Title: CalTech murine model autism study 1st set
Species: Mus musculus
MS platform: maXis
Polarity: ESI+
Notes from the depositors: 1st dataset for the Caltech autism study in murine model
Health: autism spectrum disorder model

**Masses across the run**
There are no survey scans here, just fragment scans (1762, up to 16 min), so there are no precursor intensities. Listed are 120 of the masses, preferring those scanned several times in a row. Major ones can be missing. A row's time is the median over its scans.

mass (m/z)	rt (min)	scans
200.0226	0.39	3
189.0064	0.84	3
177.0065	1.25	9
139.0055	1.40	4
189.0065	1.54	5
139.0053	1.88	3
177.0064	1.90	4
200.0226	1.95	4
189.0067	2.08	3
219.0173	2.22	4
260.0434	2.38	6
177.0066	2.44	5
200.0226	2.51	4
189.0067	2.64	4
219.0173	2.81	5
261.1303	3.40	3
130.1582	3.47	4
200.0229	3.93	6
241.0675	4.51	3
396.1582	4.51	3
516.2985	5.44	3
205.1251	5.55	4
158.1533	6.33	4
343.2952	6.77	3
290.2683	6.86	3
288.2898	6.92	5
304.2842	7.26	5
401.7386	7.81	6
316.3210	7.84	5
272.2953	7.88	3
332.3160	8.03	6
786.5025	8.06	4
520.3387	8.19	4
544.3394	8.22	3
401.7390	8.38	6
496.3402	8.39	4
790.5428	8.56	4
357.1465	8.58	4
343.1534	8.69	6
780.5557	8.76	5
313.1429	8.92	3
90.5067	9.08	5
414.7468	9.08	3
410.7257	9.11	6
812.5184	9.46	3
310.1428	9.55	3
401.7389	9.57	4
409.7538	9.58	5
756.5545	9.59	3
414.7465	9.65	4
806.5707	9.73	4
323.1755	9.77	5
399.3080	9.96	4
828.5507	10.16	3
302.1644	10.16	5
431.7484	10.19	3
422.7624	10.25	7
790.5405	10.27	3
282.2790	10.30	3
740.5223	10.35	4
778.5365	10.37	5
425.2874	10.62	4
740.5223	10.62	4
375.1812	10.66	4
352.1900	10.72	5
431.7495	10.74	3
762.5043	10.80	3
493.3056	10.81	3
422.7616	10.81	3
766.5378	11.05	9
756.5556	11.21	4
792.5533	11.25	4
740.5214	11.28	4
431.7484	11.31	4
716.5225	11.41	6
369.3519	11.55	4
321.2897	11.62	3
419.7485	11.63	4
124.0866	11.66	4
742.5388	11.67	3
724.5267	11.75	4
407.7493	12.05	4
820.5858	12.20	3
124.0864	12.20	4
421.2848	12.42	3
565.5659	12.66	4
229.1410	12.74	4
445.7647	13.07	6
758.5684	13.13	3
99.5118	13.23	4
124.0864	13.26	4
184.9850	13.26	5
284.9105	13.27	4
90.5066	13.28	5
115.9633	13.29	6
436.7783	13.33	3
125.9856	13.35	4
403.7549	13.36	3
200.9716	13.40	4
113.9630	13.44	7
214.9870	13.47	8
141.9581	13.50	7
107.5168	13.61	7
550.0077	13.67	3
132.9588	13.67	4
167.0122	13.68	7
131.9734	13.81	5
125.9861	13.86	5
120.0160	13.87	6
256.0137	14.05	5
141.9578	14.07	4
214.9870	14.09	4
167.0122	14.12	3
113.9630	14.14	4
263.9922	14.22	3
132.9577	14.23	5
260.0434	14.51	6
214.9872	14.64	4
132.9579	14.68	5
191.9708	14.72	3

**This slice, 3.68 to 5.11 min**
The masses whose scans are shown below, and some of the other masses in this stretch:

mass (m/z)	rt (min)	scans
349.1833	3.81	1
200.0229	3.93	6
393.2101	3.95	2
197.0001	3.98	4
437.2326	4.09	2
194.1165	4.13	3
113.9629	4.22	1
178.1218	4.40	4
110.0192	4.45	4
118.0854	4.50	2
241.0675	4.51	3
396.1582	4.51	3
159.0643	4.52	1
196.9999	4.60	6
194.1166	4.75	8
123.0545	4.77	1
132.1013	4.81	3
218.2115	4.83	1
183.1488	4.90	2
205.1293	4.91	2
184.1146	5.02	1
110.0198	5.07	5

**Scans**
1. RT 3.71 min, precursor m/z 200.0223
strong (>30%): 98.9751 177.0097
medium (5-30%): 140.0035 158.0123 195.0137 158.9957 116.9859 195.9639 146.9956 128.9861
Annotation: Reads as calcium adduct ion (CaC6H10NO4+).

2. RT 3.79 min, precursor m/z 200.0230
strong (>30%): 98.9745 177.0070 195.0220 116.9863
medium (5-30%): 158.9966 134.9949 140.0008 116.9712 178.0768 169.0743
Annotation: Reads as calcium adduct ion (CaC6H10NO4+).

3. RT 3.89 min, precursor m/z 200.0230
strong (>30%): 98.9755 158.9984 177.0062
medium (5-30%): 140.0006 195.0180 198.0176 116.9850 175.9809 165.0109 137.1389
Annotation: Reads as calcium adduct ion (CaC6H10NO4+).

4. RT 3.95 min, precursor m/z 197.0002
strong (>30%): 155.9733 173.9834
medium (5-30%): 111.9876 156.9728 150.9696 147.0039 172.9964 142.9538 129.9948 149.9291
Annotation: Reads as inorganic or metal-containing ion.

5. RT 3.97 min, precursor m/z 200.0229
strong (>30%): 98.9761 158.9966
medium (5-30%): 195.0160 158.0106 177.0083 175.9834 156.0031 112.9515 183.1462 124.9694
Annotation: Reads as calcium adduct ion (CaC6H10NO4+).

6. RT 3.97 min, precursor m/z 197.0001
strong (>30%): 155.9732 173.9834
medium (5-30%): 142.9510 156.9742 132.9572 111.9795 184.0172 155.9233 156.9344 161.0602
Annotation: Reads as inorganic or metal-containing ion.

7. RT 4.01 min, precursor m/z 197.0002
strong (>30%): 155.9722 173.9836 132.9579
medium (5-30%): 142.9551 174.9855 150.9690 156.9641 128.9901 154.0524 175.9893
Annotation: Reads as inorganic or metal-containing ion.

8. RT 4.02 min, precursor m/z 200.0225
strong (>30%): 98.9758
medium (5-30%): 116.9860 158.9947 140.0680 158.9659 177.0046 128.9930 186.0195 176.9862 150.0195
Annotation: Reads as calcium adduct ion (CaC6H10NO4+). A better scan would help confirm this.

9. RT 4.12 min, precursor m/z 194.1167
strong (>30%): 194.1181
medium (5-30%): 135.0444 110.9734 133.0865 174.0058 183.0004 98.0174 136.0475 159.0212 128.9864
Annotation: Tentative composition C11H16NO2+.

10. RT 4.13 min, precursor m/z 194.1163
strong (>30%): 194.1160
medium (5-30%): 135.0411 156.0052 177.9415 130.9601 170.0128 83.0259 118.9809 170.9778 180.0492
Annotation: Tentative composition C11H16NO2+. A better scan would help confirm this.

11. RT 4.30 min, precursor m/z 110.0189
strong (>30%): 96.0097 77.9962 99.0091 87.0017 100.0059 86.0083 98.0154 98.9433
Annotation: Reads as inorganic or metal-containing ion.

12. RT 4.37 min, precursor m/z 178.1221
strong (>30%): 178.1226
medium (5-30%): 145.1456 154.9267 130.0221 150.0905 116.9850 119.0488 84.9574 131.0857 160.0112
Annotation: Tentative composition C11H16NO+.

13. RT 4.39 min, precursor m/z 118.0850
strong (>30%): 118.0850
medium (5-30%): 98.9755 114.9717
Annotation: Tentative composition C5H12NO2+.

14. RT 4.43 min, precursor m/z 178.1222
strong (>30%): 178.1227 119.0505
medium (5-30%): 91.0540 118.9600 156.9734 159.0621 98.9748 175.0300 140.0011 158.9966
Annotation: Ion formula C11H16NO+; adduct and structure open.

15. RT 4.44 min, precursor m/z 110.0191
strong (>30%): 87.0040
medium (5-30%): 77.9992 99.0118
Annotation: Reads as inorganic or metal-containing ion. A better scan would help confirm this.

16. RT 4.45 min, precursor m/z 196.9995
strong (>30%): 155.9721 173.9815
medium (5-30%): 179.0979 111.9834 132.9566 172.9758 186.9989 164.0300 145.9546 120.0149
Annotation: Reads as inorganic or metal-containing ion. A better scan would help confirm this.

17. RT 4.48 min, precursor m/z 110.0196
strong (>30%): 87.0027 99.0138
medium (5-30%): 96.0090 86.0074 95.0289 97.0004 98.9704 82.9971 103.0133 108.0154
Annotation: Reads as inorganic or metal-containing ion. A better scan would help confirm this.

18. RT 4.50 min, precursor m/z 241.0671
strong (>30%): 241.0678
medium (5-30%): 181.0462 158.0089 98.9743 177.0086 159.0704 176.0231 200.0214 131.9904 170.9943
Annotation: Ion formula C9H14NaO6+; adduct and structure open. A better scan would help confirm this.

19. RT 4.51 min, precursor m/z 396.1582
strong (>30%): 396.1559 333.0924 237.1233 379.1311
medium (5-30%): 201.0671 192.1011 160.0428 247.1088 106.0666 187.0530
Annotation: C18H26N3O5S+; most likely C18H25N3O5S as [M+H]+. No structure assigned.
Assigned peaks: 160.0428 C6H10NO2S+ | 192.1011 C11H14NO2+ | 201.0671 C8H13N2O2S+ | 237.1233 C12H17N2O3+ | 247.1088 C10H19N2O3S+ | 379.1311 C18H23N2O5S+ (loss of NH3) | 396.1559 precursor
Candidates for C18H25N3O5S [M+H]+, with the chance of each: CCOC(=O)C(NC(=O)C(N)c1ccccc1)C1NC(C(=O)O)C(C)(C)S1 (in silico) 0.22 | none of these 0.78

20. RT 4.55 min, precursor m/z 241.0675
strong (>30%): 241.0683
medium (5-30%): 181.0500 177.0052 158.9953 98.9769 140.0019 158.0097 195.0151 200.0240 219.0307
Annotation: Tentative composition C9H14NaO6+.

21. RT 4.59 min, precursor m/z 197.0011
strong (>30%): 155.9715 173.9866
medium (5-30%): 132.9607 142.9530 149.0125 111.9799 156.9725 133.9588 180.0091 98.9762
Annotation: Reads as inorganic or metal-containing ion.

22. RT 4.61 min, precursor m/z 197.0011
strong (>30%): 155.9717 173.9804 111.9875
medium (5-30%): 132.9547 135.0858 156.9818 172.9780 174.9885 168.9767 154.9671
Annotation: Reads as inorganic or metal-containing ion.

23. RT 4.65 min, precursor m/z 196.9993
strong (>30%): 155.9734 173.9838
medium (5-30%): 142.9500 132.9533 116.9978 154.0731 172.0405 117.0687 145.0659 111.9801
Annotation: Reads as inorganic or metal-containing ion.

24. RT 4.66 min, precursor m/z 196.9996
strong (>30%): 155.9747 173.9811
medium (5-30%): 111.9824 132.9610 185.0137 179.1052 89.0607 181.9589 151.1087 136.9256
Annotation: Reads as inorganic or metal-containing ion.

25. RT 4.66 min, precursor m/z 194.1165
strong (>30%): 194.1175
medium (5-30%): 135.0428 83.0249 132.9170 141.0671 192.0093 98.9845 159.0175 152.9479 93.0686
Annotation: Tentative composition C11H16NO2+. A better scan would help confirm this. Much of the strong signal is not assigned to this ion.

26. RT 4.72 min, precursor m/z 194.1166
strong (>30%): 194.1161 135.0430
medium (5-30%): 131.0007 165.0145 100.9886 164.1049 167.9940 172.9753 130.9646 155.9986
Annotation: Tentative composition C11H16NO2+. A better scan would help confirm this.

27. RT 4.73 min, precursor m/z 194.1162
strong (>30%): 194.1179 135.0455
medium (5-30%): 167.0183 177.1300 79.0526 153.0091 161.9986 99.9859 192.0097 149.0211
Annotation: Tentative composition C11H16NO2+. A better scan would help confirm this.

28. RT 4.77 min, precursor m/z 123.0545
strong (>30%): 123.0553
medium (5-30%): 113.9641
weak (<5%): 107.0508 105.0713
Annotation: Tentative composition C6H7N2O+.

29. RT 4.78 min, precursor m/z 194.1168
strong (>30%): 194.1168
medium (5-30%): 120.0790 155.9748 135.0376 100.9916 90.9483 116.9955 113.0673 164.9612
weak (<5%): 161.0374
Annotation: Tentative composition C11H16NO2+.

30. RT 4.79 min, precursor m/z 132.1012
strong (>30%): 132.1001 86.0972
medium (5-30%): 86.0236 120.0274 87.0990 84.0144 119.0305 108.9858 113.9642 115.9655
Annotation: C6H14NO2+; most likely C6H13NO2 as [M+H]+. No structure assigned.

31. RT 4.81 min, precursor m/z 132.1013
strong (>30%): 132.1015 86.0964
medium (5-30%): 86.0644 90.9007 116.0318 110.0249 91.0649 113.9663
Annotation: C6H14NO2+; most likely C6H13NO2 as [M+H]+. No structure assigned.

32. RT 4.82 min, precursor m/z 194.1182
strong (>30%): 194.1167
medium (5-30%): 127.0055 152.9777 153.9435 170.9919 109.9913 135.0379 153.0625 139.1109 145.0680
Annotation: Tentative composition C11H16NO2+. A better scan would help confirm this.

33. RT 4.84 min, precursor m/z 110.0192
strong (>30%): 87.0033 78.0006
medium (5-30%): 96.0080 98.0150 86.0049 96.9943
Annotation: Reads as inorganic or metal-containing ion. A better scan would help confirm this.

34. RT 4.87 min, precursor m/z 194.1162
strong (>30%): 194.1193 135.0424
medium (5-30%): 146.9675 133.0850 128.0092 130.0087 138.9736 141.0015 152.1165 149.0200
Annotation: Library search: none. No confident formula. Mass differences fit C3H9N to 135.0424.

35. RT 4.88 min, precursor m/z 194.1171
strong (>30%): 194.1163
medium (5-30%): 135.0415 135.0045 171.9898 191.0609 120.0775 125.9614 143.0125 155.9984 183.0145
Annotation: Tentative composition C11H16NO2+. Much of the strong signal is not assigned to this ion.

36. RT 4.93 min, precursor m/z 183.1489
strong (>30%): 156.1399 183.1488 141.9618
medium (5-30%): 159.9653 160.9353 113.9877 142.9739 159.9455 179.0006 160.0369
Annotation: Ion formula C10H19N2O+; adduct and structure open. A better scan would help confirm this. Much of the strong signal is not assigned to this ion.

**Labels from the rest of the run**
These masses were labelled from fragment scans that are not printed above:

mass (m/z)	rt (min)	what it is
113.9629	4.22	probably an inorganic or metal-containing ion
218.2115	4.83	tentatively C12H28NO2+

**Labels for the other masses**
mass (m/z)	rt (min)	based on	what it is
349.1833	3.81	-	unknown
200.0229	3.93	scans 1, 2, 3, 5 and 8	probably a calcium adduct ion
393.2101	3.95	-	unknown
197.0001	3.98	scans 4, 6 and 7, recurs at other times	probably an inorganic or metal-containing ion (perhaps background, or a peak's tail)
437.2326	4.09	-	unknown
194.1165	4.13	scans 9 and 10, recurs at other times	tentatively C11H16NO2+ (perhaps background, or a peak's tail)
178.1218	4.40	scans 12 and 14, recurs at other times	tentatively C11H16NO+ (perhaps background, or a peak's tail)
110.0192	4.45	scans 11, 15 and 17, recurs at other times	probably an inorganic or metal-containing ion (perhaps background, or a peak's tail)
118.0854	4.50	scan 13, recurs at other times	tentatively C5H12NO2+ (perhaps background, or a peak's tail)
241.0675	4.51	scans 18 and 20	probably C9H14NaO6+
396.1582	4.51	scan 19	probably C18H25N3O5S [M+H]+
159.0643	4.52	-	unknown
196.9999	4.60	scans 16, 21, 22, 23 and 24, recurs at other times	probably an inorganic or metal-containing ion (perhaps background, or a peak's tail)
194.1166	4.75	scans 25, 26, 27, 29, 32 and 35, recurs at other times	tentatively C11H16NO2+ (the spectrum may be mixed) (perhaps background, or a peak's tail)
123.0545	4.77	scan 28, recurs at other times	tentatively C6H7N2O+ (perhaps background, or a peak's tail)
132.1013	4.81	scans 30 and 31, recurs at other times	probably C6H13NO2 [M+H]+ (perhaps background, or a peak's tail)
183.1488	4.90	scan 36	probably C10H19N2O+ (the spectrum may be mixed)
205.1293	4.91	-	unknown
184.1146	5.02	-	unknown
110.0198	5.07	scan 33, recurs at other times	probably an inorganic or metal-containing ion (perhaps background, or a peak's tail)